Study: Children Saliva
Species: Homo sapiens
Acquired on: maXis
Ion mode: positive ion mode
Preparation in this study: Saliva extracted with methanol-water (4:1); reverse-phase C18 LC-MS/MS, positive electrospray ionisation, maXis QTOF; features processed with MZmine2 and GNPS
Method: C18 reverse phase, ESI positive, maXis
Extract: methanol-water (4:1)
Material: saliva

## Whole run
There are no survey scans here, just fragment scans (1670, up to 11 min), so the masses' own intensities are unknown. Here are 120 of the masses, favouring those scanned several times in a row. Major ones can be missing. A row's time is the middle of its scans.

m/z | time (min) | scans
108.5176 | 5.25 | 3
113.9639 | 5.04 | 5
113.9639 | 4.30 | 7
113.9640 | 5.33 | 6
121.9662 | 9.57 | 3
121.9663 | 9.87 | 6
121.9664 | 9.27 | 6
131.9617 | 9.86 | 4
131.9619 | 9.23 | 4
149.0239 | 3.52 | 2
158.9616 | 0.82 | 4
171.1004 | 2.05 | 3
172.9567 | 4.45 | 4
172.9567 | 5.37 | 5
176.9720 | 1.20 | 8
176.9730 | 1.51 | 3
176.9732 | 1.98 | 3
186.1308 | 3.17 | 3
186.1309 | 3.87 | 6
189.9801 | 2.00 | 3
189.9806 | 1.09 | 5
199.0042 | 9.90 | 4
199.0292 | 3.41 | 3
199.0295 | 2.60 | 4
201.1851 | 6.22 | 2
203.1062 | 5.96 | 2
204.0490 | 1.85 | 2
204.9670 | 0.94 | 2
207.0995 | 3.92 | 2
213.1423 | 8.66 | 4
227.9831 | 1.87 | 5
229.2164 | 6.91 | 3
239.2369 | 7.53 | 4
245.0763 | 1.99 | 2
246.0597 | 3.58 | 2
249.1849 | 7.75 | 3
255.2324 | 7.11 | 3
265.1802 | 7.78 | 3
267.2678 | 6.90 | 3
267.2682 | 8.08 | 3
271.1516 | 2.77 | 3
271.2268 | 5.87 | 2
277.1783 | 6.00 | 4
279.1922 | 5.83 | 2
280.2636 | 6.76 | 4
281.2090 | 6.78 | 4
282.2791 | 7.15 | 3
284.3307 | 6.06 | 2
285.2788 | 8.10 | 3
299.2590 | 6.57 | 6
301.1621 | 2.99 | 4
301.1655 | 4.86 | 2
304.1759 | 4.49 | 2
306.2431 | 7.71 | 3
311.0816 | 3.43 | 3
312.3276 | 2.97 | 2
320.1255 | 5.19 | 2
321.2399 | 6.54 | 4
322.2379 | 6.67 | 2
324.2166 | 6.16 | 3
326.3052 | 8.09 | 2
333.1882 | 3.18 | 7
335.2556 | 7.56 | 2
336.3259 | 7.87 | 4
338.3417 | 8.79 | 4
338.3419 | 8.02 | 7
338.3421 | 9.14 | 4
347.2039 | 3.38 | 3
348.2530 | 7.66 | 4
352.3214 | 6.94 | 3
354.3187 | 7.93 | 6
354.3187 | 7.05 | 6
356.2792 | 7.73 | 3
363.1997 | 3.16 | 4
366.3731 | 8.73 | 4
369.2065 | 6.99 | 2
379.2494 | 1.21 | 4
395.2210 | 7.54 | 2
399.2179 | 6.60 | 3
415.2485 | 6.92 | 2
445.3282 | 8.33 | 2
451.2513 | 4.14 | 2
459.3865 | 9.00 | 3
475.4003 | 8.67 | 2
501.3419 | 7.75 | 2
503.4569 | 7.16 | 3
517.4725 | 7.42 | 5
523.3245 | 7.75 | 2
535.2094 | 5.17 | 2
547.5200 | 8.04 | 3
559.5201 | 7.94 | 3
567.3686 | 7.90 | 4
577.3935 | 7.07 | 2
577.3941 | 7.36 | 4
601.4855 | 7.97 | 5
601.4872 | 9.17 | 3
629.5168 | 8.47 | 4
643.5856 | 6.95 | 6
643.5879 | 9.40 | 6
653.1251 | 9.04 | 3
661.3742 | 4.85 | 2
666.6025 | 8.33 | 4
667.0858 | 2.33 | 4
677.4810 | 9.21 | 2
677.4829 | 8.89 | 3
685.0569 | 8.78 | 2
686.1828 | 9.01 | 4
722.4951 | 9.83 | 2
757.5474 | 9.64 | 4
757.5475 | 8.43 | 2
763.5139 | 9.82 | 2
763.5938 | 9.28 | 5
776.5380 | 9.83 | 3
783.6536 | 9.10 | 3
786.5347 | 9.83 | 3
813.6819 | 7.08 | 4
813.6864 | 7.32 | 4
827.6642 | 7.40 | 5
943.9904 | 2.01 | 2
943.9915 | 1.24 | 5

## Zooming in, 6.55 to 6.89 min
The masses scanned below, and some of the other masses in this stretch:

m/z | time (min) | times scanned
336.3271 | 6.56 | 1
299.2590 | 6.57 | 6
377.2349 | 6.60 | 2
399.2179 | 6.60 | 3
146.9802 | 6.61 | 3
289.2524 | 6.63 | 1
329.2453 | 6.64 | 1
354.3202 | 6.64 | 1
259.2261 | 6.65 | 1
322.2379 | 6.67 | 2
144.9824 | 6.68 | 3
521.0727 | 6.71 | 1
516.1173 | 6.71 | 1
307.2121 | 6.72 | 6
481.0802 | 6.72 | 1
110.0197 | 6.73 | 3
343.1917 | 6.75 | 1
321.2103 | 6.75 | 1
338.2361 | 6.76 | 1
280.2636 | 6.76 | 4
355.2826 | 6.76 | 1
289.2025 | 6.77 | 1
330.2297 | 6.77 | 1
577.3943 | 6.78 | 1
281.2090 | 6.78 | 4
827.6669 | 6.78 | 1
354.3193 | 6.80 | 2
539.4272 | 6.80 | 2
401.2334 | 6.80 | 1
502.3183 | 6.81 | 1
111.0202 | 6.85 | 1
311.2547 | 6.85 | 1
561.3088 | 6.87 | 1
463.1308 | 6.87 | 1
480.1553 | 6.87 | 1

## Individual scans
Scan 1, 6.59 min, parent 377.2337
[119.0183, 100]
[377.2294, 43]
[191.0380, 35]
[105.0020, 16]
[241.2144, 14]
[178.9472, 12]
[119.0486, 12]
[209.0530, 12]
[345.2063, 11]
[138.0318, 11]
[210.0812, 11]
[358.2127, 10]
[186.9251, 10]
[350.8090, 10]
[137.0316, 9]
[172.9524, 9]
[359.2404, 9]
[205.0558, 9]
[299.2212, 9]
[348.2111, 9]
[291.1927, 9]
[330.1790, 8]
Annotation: Ion formula probably C19H37O5S+. This scan alone may not settle the call.

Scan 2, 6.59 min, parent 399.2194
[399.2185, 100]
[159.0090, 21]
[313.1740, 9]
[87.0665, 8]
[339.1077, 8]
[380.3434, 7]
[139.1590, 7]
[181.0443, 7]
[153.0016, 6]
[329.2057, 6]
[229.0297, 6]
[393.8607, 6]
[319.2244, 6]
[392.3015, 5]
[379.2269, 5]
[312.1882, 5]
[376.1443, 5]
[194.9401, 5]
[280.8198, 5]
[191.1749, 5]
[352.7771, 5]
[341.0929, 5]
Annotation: Ion formula probably C24H31O5+. This scan alone may not settle the call.

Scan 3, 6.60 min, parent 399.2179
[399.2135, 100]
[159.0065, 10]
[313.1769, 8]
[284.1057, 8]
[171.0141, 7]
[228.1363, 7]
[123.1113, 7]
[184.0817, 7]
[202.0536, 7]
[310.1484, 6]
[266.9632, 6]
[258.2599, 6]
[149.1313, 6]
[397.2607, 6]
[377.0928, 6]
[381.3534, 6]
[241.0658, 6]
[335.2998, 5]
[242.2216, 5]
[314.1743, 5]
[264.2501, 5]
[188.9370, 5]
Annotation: Ion formula probably C24H31O5+. This scan alone may not settle the call.

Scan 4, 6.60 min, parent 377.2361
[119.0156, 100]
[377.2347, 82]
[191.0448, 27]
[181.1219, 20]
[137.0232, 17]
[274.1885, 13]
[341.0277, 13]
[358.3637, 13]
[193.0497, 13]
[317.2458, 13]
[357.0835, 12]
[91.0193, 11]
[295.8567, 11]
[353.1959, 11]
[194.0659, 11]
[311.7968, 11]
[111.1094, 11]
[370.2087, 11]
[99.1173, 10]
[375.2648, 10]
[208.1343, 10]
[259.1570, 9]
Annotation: Ion formula probably C19H37O5S+.

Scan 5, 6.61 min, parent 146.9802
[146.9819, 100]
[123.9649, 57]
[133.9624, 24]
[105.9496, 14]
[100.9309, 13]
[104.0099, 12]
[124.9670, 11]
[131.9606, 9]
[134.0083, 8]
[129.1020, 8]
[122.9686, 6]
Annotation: Reads as inorganic or metal-containing ion. This scan alone may not settle the call.

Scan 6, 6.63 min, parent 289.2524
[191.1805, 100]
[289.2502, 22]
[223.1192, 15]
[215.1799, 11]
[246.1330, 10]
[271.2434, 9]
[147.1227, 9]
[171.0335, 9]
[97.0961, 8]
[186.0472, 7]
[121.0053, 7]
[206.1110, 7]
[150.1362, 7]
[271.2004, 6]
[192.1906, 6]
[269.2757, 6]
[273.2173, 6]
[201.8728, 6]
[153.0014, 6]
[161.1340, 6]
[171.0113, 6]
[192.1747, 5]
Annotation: Ion C20H33O+, likely [M+H]+ of C20H32O; structure open.
Fragment ions: 289.2502: precursor; 271.2434: C20H31+ loss of H2O; 215.1799: C16H23+ loss of C4H10O; 191.1805: C14H23+ loss of C6H10O
Chance of each structure: C=C1CCC2C(C)(C)CCCC2(C)C1CC=C(CO)CCO as [M+H-H2O]+ (12%); CC1=CC(O)CC(C)=CCC2(C)CCC(=C(C)C)C2CC1 as [M+H]+ (7%); C=C1CCC2C(C)(C)CCCC2(C)C1CC(O)C(C)=CCO as [M+H-H2O]+ (6%); Physacoztomatin, CC(=CCO)C(O)CC1C(C)=CCC2C(C)(C)CCCC12C as [M+H-H2O]+ (5%); something else (70%)

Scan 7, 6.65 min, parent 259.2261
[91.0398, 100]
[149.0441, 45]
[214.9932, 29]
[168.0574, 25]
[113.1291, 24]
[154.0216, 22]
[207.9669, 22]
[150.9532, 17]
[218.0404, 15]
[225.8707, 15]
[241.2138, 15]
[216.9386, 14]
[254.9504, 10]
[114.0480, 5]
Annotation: Ion formula probably C15H31O3+. This scan alone may not settle the call. Much of the strong signal is not assigned to this ion.

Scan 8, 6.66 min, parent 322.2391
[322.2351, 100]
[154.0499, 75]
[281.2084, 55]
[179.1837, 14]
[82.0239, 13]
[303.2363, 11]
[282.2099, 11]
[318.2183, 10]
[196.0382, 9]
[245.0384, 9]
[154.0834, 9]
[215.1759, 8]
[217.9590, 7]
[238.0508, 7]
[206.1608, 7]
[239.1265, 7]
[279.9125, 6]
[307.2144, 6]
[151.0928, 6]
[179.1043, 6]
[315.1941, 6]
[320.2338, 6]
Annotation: Ion formula probably C19H32NO3+.

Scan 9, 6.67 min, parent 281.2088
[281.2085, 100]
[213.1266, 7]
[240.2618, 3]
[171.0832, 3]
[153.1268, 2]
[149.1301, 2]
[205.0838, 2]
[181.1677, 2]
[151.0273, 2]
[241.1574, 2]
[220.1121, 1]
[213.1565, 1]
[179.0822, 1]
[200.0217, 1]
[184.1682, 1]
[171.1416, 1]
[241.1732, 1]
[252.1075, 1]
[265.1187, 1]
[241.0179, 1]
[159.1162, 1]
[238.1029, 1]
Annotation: Ion formula probably C15H30NaO3+. Another ion of the same compound would help confirm this.

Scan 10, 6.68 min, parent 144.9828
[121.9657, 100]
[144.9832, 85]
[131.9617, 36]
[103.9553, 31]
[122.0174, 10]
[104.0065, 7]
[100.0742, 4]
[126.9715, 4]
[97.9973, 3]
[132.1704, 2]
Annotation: Reads as inorganic or metal-containing ion.

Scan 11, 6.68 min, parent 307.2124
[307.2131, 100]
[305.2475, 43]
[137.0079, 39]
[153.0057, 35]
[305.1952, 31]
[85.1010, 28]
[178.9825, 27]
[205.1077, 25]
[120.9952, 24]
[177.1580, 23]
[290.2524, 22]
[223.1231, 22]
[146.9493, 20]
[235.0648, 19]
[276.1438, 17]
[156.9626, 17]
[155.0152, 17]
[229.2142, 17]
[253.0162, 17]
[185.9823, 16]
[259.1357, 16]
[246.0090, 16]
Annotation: By mass alone: 85.1010 C6H13+.

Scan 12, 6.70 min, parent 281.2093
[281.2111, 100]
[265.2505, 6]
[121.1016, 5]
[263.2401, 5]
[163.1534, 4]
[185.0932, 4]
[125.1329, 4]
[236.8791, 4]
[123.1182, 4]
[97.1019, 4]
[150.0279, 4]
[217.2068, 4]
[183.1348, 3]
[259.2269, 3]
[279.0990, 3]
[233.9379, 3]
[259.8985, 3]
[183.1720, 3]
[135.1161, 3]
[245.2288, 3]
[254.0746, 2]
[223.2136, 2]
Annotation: By mass alone: 135.1161 C10H15+, 125.1329 C9H17+, 97.1019 C7H13+.

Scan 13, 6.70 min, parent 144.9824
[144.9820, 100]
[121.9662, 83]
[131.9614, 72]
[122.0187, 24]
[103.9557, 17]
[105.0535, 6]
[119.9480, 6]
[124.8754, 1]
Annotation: Reads as inorganic or metal-containing ion.

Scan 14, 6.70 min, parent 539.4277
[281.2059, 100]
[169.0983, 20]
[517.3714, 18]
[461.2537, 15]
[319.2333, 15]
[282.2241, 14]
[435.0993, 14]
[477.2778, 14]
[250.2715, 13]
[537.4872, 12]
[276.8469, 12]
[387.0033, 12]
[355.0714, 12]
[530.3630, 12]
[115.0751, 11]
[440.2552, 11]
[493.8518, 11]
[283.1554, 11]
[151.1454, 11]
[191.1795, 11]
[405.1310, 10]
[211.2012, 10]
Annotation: Ion formula probably C30H60NaO6+. Another ion of the same compound would help confirm this. Much of the strong signal is not assigned to this ion.

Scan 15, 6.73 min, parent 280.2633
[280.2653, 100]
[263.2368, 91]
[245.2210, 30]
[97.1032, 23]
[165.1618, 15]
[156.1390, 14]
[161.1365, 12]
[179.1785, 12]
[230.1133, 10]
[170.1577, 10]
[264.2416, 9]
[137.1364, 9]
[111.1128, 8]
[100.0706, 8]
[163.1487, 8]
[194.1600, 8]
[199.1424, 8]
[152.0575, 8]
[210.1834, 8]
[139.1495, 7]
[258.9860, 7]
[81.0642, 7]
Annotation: Tentatively the lipid FA 18:2 amide (C18H33NO, [M+H]+).

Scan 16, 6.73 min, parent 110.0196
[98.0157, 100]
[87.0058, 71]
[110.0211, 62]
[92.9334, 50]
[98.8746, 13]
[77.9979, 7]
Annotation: Reads as inorganic or metal-containing ion. This scan alone may not settle the call.

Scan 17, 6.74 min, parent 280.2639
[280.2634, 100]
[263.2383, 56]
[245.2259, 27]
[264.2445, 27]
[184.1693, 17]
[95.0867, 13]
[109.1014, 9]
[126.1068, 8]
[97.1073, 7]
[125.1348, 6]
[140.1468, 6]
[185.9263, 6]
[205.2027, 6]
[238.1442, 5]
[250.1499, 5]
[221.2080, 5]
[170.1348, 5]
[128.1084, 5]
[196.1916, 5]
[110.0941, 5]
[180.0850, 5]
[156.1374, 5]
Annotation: Tentatively the lipid FA 18:2 amide (C18H33NO, [M+H]+).
Fragment ions: 280.2634: precursor; 263.2383: C18H31O+ loss of NH3; 245.2259: C18H29+ loss of H2O + NH3; 184.1693: C11H22NO+ loss of C7H12; 156.1374: C9H18NO+; 109.1014: C8H13+

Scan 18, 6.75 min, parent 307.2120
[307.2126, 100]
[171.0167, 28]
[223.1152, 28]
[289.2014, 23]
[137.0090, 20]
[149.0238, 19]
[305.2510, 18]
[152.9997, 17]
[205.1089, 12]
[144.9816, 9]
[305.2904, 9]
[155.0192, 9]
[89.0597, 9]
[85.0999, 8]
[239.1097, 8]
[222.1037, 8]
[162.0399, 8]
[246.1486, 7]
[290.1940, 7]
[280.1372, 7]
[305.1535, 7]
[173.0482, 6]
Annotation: Mass differences fit H2O to 289.2014. By mass alone: 89.0597 C4H9O2+. Often a marker: 89.0597 (polyethylene glycol unit); isomers are possible.

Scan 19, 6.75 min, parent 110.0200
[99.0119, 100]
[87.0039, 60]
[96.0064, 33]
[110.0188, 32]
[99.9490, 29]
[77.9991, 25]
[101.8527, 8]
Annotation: Reads as inorganic or metal-containing ion.

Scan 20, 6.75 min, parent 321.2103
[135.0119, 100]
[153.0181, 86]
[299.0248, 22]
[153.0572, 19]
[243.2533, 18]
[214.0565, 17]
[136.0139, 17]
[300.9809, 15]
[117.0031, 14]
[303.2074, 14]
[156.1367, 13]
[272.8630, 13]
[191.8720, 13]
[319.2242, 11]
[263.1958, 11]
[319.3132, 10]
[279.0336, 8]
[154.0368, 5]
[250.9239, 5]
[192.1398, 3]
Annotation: Ion formula probably C16H33O4S+. Another ion of the same compound would help confirm this.

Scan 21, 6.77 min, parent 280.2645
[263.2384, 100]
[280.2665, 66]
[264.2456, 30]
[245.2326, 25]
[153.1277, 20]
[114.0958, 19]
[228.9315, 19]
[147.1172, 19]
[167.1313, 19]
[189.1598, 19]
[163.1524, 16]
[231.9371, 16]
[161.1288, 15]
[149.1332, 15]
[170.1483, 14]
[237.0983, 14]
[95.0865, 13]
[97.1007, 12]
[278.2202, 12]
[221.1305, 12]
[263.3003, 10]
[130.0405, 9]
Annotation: Mass differences fit NH3 to 263.2384. Formula candidates: C18H34NO+, score 0.83. If right, neutral C18H33NO, [M+H]+. Under C18H34NO+: fragment formulas: 263.2384 C18H31O+, 153.1277 C10H17O+, 149.1332 C11H17+, 147.1172 C11H15+, 97.1007 C7H13+, 95.0865 C7H11+.

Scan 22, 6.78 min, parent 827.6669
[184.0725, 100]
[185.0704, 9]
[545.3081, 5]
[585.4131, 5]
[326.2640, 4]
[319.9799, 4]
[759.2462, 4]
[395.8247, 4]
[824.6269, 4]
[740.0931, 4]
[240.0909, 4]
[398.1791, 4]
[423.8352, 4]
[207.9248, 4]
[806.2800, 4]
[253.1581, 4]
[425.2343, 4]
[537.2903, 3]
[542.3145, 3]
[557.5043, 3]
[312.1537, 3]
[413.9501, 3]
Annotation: Ion formula probably C47H92N2O7P+.
Fragment ions: 185.0704: C11H9N2O+; 184.0725: C5H15NO4P+

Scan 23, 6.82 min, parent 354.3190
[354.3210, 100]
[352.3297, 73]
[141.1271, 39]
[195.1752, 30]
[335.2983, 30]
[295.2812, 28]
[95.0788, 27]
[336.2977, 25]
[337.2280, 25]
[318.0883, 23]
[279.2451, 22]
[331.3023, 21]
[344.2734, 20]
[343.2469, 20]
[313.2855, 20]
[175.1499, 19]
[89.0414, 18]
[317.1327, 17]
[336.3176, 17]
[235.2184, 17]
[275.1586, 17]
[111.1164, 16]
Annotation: Ion formula probably C22H42NO2+. What was isolated is the M+2 isotope of that ion.

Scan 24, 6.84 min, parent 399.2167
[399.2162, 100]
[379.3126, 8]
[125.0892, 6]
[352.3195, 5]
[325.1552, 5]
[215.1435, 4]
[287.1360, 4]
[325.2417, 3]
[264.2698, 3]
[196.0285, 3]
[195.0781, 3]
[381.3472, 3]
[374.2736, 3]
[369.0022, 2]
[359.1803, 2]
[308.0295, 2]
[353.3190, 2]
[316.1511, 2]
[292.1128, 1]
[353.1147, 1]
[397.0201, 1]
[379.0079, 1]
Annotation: Ion formula probably C19H36NaO5S+. Another ion of the same compound would help confirm this.

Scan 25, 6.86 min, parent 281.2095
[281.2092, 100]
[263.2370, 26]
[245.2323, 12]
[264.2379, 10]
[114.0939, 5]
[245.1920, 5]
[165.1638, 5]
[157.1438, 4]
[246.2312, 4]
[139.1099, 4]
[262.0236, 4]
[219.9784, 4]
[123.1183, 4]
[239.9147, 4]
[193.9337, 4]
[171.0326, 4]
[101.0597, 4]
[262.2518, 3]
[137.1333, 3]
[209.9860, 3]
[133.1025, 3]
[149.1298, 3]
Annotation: Ion formula probably C15H30NaO3+. Another ion of the same compound would help confirm this.

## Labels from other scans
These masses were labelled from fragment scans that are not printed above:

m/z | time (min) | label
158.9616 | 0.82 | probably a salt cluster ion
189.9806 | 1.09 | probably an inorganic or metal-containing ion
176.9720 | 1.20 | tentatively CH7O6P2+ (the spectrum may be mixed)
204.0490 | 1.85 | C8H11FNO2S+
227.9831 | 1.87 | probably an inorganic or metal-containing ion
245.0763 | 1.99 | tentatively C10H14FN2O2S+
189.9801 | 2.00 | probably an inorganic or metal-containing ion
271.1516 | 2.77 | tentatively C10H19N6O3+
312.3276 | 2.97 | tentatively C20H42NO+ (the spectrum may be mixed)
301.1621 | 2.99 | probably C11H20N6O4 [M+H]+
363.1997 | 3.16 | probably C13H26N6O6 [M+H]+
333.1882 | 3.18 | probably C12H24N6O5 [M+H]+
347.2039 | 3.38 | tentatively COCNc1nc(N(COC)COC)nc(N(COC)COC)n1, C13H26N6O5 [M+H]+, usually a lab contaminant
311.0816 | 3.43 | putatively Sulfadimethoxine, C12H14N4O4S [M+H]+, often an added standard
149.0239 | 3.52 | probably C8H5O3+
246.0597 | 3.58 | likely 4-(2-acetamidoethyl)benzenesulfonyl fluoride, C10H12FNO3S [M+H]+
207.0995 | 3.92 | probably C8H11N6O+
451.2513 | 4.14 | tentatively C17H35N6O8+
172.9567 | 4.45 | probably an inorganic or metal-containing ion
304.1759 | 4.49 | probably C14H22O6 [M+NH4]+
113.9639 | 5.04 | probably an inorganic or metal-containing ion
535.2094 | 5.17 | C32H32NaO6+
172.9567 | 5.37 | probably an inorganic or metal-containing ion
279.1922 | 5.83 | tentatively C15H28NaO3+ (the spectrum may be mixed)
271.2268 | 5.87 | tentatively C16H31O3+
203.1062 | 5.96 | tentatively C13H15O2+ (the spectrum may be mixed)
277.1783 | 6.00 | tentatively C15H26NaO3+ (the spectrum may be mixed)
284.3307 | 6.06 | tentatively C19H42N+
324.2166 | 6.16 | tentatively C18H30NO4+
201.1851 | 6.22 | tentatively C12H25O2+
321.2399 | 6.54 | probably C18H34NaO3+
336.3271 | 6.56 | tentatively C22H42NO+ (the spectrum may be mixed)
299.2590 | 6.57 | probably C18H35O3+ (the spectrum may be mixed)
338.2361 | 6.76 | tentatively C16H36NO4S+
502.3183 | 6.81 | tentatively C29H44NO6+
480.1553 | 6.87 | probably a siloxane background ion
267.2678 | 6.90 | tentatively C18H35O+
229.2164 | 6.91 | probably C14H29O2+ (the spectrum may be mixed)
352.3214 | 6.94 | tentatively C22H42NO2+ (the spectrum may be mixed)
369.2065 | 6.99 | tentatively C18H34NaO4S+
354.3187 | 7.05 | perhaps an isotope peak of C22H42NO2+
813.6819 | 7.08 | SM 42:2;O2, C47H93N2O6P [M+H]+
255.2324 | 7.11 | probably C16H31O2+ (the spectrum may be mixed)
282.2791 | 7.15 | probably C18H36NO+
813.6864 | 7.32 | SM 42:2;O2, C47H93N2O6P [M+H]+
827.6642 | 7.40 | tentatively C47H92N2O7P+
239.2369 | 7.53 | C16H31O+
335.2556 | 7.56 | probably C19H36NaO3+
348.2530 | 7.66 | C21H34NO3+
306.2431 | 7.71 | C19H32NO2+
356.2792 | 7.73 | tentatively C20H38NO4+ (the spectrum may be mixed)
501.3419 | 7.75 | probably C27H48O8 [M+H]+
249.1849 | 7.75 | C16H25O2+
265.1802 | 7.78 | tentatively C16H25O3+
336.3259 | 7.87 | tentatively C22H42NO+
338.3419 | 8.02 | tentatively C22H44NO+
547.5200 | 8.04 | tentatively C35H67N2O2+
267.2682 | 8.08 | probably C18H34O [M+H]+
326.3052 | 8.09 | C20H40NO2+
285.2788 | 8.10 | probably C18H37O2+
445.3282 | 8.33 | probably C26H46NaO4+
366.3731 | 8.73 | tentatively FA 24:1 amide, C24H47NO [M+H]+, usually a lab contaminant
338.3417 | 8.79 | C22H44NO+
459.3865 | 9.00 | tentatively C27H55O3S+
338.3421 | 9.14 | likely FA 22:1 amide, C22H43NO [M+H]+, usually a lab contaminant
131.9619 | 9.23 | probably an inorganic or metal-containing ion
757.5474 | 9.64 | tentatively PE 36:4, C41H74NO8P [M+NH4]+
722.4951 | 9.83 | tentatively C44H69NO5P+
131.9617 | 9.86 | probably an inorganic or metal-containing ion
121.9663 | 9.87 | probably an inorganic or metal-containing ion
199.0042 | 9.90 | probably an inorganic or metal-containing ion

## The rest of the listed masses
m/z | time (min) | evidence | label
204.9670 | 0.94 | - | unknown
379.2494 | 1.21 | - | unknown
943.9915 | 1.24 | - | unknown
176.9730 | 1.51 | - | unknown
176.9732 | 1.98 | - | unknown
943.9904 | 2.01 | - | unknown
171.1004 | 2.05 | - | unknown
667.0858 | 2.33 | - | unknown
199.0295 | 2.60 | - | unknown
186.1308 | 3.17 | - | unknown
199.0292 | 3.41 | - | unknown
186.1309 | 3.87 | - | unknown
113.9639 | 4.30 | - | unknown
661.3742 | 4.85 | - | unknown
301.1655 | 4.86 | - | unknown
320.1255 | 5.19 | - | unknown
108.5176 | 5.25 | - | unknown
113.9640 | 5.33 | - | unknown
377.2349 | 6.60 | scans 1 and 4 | tentatively C19H37O5S+
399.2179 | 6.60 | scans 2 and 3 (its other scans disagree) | tentatively C24H31O5+
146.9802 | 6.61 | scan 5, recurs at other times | probably an inorganic or metal-containing ion (perhaps background, or a peak's tail)
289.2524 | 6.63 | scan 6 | probably C20H32O [M+H]+
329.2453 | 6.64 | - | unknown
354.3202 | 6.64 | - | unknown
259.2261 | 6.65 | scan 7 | tentatively C15H31O3+ (the spectrum may be mixed)
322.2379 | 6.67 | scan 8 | tentatively C19H32NO3+
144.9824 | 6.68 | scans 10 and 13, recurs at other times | probably an inorganic or metal-containing ion (perhaps background, or a peak's tail)
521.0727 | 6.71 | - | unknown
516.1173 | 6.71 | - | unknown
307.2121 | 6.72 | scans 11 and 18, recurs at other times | unknown (perhaps background, or a peak's tail)
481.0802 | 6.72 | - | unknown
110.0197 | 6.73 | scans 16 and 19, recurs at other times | probably an inorganic or metal-containing ion (perhaps background, or a peak's tail)
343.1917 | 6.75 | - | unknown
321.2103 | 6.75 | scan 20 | tentatively C16H33O4S+
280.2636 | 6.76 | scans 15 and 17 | tentatively FA 18:2 amide, C18H33NO [M+H]+
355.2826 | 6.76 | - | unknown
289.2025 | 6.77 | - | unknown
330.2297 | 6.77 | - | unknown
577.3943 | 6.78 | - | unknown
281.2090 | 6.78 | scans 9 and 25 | tentatively C15H30NaO3+
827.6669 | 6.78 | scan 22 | tentatively C47H92N2O7P+
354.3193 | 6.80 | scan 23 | perhaps an isotope peak of C22H42NO2+
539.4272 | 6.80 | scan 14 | tentatively C30H60NaO6+ (the spectrum may be mixed)
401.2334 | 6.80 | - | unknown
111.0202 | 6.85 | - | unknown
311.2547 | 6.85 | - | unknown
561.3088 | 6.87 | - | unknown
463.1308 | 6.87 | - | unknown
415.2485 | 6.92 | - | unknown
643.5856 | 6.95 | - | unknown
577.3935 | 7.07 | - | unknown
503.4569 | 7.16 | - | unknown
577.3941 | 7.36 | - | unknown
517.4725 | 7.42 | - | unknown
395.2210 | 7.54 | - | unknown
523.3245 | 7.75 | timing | probably [M+Na]+ of the molecule that gives 501.3419 (C27H48O8)
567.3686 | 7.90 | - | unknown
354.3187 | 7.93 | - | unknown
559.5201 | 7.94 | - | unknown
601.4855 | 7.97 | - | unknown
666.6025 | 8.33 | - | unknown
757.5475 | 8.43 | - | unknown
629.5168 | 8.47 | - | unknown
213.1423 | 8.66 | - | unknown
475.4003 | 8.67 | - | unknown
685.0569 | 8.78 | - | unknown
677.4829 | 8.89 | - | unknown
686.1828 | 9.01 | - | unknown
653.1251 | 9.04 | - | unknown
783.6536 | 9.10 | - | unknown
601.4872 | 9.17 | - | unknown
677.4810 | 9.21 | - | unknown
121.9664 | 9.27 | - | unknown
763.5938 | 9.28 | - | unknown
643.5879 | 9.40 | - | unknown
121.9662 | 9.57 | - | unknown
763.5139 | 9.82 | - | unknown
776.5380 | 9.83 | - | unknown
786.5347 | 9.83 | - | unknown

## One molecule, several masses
- At 7.75 min, 2 masses probably come from one molecule, C27H48O8: 501.3419 [M+H]+ and 523.3245 [M+Na]+.